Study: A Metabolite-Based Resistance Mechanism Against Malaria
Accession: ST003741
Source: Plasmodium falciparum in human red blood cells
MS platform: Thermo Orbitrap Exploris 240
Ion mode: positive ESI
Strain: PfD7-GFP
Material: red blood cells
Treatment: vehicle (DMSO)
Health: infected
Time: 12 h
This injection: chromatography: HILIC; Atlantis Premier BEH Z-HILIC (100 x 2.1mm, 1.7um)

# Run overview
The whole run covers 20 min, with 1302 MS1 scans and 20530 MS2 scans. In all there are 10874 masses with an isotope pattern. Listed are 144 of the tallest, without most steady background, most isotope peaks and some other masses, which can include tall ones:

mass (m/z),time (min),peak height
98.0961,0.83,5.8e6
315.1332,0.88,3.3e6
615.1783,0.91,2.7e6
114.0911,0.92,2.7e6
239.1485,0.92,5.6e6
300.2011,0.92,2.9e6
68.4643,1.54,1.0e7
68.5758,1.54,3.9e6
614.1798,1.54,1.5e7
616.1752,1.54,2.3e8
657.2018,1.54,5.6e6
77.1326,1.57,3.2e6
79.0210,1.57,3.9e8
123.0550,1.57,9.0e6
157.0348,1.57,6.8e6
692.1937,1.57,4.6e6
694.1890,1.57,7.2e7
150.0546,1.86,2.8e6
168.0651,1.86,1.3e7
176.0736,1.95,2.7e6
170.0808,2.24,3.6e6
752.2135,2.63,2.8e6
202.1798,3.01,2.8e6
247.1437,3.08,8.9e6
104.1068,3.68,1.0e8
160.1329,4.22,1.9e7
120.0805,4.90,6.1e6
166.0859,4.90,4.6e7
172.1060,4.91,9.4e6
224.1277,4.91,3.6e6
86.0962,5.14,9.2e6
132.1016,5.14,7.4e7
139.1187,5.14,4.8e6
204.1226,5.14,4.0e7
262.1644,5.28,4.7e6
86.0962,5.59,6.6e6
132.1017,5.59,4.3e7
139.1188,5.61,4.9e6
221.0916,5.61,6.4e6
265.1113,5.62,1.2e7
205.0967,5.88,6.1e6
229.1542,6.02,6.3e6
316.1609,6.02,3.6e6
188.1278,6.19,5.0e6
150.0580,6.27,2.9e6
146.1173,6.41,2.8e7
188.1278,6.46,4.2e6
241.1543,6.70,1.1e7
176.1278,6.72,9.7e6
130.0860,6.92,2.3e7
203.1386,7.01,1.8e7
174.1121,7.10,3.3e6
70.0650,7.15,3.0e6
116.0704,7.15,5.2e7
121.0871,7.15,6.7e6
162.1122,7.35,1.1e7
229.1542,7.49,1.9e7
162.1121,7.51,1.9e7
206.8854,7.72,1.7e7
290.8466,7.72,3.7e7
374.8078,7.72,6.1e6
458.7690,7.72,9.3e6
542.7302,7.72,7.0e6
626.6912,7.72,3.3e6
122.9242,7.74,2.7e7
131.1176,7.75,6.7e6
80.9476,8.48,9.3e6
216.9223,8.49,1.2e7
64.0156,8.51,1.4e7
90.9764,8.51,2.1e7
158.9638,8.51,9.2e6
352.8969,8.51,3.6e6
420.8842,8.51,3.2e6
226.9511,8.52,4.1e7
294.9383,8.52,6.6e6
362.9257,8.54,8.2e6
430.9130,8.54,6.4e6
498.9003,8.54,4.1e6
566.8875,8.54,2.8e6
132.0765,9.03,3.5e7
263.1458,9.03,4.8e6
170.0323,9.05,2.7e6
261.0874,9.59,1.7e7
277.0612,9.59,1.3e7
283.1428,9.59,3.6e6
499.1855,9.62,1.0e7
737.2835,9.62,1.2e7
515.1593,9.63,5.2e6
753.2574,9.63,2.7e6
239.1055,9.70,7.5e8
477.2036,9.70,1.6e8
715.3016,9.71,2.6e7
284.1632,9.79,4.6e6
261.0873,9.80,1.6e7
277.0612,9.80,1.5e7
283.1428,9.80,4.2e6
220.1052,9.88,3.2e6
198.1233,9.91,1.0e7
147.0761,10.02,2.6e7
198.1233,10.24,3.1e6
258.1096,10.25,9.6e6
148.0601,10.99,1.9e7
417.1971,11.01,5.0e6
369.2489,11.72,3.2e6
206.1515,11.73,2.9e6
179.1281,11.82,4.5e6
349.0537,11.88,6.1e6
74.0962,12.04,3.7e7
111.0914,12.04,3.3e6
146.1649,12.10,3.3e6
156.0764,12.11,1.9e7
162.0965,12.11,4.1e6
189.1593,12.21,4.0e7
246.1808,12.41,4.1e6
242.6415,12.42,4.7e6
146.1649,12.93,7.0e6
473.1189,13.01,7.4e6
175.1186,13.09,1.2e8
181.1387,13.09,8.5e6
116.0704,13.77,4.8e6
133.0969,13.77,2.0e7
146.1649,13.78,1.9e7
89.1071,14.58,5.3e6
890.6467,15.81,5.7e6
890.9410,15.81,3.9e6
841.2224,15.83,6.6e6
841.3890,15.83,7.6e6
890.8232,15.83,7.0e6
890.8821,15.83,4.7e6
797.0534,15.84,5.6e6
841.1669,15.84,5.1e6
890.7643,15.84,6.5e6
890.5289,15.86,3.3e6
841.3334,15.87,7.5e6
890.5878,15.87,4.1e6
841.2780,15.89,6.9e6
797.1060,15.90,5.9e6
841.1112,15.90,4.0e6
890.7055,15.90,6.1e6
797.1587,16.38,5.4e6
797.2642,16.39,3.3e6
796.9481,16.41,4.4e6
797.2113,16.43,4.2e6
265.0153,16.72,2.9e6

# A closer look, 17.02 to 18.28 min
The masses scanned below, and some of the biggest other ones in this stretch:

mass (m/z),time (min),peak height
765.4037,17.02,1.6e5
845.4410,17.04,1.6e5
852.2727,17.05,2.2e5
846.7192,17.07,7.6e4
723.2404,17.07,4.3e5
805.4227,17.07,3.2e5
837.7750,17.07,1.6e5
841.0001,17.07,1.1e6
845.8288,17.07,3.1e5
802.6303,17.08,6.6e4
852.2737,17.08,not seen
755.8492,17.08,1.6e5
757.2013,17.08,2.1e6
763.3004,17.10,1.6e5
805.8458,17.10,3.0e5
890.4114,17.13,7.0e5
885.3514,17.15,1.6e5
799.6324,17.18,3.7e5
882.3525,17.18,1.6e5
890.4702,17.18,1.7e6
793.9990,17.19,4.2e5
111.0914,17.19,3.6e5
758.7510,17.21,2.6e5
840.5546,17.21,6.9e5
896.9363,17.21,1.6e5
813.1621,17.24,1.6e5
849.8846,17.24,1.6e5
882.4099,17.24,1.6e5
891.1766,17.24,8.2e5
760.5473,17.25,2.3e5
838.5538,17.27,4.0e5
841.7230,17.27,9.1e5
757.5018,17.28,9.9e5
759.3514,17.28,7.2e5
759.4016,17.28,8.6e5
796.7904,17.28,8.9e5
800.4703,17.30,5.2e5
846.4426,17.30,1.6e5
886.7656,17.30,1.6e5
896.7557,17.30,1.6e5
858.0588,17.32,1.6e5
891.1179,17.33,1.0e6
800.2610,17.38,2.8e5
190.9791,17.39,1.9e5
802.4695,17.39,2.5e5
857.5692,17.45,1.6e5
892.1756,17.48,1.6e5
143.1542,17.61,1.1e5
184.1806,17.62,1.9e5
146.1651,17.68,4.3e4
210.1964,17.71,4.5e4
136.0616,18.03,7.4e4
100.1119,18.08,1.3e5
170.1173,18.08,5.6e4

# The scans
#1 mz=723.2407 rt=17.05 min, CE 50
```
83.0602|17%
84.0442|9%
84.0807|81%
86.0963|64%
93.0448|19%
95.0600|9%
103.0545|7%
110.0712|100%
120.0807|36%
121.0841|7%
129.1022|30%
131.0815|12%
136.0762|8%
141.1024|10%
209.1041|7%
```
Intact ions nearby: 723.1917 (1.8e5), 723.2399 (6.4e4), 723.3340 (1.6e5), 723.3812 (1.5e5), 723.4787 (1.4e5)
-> Fragments with one fitting formula: 141.1024 C7H13N2O+, 131.0815 C5H11N2O2+, 129.1022 C6H13N2O+, 120.0807 C8H10N+, 110.0712 C5H8N3+, 103.0545 C8H7+, 95.0600 C5H7N2+, 93.0448 C5H5N2+, 86.0963 C5H12N+, 84.0807 C5H10N+, 84.0442 C4H6NO+, 83.0602 C4H7N2+. No formula scored well. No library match. The spectrum may be mixed.

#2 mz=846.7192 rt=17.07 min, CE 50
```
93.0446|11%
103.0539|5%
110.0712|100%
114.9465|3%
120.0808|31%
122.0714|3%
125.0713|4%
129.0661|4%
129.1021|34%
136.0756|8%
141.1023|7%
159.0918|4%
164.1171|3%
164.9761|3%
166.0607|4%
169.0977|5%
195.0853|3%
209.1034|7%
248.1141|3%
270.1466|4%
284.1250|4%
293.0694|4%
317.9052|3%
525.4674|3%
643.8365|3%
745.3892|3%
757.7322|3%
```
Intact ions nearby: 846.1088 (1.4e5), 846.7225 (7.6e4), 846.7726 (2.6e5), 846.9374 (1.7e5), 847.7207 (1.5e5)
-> Fragments with one fitting formula: 141.1023 C7H13N2O+, 136.0756 C8H10NO+, 129.1021 C6H13N2O+, 120.0808 C8H10N+, 110.0712 C5H8N3+, 93.0446 C5H5N2+. No formula scored well. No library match. The spectrum may be mixed.

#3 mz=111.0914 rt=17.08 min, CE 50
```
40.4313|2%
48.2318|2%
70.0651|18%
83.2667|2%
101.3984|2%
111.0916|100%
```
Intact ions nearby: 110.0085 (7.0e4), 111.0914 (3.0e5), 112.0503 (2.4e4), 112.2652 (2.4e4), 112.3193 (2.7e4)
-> Composition C6H11N2+; not identified further. A better scan would help confirm this.
Annotated peaks:
- 70.0651: C4H8N+ (loss of C2H3N)
- 111.0916: C6H11N2+ (precursor)

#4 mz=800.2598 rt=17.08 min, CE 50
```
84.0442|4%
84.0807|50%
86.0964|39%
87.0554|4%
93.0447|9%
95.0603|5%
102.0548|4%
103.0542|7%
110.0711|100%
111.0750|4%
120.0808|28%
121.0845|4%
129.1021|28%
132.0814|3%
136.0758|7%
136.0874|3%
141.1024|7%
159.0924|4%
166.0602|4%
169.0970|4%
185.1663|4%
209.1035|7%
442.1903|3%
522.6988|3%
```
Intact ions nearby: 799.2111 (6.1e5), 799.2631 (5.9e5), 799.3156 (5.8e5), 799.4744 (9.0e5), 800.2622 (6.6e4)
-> Fragments with one fitting formula: 141.1024 C7H13N2O+, 136.0758 C8H10NO+, 129.1021 C6H13N2O+, 120.0808 C8H10N+, 110.0711 C5H8N3+, 103.0542 C8H7+, 95.0603 C5H7N2+, 93.0447 C5H5N2+, 86.0964 C5H12N+, 84.0807 C5H10N+. No formula scored well. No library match. The spectrum may be mixed.

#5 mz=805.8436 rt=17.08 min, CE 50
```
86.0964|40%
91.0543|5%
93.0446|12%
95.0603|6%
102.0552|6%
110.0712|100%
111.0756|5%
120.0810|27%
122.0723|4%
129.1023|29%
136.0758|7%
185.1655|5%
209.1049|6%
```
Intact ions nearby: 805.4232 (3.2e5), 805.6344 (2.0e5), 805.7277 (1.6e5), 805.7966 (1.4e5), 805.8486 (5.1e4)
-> Fragments with one fitting formula: 136.0758 C8H10NO+, 129.1023 C6H13N2O+, 120.0810 C8H10N+, 110.0712 C5H8N3+, 102.0552 C4H8NO2+, 95.0603 C5H7N2+, 93.0446 C5H5N2+, 86.0964 C5H12N+. No formula scored well. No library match. The spectrum may be mixed.

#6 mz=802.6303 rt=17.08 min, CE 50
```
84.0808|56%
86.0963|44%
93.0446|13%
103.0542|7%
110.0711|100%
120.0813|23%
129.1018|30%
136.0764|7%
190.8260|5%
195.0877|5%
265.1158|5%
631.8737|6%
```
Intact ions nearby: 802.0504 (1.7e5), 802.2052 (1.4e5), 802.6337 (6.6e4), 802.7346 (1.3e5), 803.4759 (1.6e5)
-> Fragments with one fitting formula: 129.1018 C6H13N2O+, 110.0711 C5H8N3+, 103.0542 C8H7+, 93.0446 C5H5N2+, 86.0963 C5H12N+, 84.0808 C5H10N+. No formula scored well. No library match. The spectrum may be mixed.

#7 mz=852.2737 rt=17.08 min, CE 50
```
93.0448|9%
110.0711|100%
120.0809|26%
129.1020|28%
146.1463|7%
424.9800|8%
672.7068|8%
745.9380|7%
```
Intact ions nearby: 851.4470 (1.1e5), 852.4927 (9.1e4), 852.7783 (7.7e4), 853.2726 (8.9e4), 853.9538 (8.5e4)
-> Fragments with one fitting formula: 129.1020 C6H13N2O+, 120.0809 C8H10N+, 110.0711 C5H8N3+, 93.0448 C5H5N2+. No formula scored well. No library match.

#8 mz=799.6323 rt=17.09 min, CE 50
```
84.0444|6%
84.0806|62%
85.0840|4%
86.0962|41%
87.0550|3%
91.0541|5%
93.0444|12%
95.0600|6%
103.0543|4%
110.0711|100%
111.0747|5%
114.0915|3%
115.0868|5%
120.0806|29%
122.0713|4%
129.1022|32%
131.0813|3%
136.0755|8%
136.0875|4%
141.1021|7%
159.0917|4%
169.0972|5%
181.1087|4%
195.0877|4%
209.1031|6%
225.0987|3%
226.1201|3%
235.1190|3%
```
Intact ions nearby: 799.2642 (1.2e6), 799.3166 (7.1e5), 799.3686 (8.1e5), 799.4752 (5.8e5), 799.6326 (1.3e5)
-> Fragments with one fitting formula: 169.0972 C8H13N2O2+, 141.1021 C7H13N2O+, 136.0755 C8H10NO+, 129.1022 C6H13N2O+, 120.0806 C8H10N+, 110.0711 C5H8N3+, 95.0600 C5H7N2+, 93.0444 C5H5N2+, 91.0541 C7H7+, 86.0962 C5H12N+, 84.0806 C5H10N+, 84.0444 C4H6NO+. No formula scored well. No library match. The spectrum may be mixed.

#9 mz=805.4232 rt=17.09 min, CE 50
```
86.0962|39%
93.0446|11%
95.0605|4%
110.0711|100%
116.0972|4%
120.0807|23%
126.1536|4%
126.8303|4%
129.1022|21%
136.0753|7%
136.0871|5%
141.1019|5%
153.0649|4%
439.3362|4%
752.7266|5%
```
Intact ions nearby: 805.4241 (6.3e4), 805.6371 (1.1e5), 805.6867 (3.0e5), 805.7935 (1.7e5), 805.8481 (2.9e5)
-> Fragments with one fitting formula: 141.1019 C7H13N2O+, 136.0871 C7H10N3+, 136.0753 C8H10NO+, 129.1022 C6H13N2O+, 120.0807 C8H10N+, 110.0711 C5H8N3+, 93.0446 C5H5N2+, 86.0962 C5H12N+. No formula scored well. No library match. The spectrum may be mixed.

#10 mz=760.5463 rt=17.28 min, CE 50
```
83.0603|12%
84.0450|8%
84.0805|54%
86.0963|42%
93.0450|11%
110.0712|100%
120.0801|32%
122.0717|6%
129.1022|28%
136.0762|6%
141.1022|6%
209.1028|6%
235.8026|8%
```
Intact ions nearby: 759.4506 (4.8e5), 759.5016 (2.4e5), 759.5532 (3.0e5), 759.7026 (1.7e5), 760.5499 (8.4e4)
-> Fragments with one fitting formula: 141.1022 C7H13N2O+, 129.1022 C6H13N2O+, 110.0712 C5H8N3+, 93.0450 C5H5N2+, 86.0963 C5H12N+, 84.0805 C5H10N+, 83.0603 C4H7N2+. No formula scored well. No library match. The spectrum may be mixed.

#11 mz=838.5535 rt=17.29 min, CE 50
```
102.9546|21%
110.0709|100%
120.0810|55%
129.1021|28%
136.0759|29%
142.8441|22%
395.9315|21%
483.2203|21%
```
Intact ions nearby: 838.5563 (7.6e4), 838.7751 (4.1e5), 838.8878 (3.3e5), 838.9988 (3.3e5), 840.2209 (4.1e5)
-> Fragments with one fitting formula: 136.0759 C8H10NO+, 129.1021 C6H13N2O+, 120.0810 C8H10N+, 110.0709 C5H8N3+. No formula scored well. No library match. The spectrum may be mixed.

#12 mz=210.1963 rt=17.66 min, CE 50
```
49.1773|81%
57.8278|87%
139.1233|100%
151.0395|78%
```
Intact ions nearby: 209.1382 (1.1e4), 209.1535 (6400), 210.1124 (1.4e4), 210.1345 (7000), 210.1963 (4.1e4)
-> Ion formula probably C12H24N3+. Some main peaks are unassigned, so the spectrum may be mixed.

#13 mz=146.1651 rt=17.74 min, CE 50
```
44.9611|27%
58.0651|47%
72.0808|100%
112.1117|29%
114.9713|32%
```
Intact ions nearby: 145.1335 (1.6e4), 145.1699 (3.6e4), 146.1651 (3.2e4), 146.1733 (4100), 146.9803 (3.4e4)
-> Likely formula C7H19N3 ([M+H]+, ion C7H20N3+). Likely class: Organonitrogen compounds.
Annotated peaks:
- 58.0651: C3H8N+ (loss of C4H12N2)
- 72.0808: C4H10N+ (loss of C3H10N2)

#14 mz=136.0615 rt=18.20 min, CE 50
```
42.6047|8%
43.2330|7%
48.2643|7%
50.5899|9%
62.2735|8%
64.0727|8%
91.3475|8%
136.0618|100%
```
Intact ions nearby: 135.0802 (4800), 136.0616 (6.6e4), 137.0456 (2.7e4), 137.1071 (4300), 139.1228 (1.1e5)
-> Composition C5H6N5+; not identified further. A better scan would help confirm this.

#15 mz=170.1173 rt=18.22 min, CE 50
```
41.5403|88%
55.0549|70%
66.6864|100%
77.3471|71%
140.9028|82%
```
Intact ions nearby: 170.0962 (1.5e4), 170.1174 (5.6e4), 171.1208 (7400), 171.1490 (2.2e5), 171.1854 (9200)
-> Composition C9H16NO2+; not identified further. A better scan would help confirm this. Some main peaks are unassigned, so the spectrum may be mixed.

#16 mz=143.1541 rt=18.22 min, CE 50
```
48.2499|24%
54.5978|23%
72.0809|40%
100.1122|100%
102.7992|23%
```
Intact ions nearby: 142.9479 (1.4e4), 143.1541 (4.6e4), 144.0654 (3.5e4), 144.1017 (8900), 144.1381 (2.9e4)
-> Composition C8H19N2+; not identified further.
Annotated peaks:
- 72.0809: C4H10N+ (loss of C4H9N)
- 100.1122: C6H14N+ (loss of C2H5N)

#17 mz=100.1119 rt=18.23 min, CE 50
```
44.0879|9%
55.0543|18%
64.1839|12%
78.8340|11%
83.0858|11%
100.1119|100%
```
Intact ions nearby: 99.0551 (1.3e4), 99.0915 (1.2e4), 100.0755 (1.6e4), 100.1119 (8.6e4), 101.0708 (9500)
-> Composition C6H14N+; not identified further.

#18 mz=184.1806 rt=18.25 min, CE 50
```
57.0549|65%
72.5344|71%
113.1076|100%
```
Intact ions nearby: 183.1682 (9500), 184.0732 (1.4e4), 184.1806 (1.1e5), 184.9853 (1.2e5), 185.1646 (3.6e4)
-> Composition C10H22N3+; not identified further. Some main peaks are unassigned, so the spectrum may be mixed.

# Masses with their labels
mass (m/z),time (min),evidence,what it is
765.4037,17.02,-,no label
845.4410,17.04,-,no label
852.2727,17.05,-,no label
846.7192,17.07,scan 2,no label
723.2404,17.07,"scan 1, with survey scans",probably an isotope peak of 721.2397
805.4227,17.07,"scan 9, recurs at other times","no label (perhaps background, or a peak's tail)"
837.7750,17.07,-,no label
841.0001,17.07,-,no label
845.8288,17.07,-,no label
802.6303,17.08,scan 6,no label
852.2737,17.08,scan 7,no label
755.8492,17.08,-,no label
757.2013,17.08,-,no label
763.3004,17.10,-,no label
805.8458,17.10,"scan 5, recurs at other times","no label (perhaps background, or a peak's tail)"
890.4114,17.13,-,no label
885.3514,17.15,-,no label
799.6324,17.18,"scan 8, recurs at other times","no label (perhaps background, or a peak's tail)"
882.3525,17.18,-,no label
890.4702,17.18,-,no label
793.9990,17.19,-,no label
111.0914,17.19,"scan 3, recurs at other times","probably C6H11N2+ (perhaps background, or a peak's tail)"
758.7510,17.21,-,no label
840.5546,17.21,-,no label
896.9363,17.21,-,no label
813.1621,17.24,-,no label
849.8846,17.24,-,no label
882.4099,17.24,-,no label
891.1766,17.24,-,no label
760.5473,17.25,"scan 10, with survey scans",probably an isotope peak of 759.5521
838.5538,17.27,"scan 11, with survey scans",probably an isotope peak of 838.2223
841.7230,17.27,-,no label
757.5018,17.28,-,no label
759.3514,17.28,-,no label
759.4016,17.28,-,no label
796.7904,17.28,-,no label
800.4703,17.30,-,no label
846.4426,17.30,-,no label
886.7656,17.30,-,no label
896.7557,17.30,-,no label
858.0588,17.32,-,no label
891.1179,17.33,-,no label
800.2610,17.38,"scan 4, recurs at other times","no label (perhaps background, or a peak's tail)"
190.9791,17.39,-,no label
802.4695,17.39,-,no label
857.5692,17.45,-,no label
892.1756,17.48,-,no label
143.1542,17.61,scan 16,C8H19N2+
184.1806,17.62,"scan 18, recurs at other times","probably C10H22N3+ (the spectrum may be mixed) (perhaps background, or a peak's tail)"
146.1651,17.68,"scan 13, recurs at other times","probably C7H19N3 [M+H]+ (perhaps background, or a peak's tail)"
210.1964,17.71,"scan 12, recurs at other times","tentatively C12H24N3+ (the spectrum may be mixed) (perhaps background, or a peak's tail)"
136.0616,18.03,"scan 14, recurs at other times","probably C5H6N5+ (perhaps background, or a peak's tail)"
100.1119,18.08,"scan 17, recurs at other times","probably C6H14N+ (perhaps background, or a peak's tail)"
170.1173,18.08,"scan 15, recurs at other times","probably C9H16NO2+ (the spectrum may be mixed) (perhaps background, or a peak's tail)"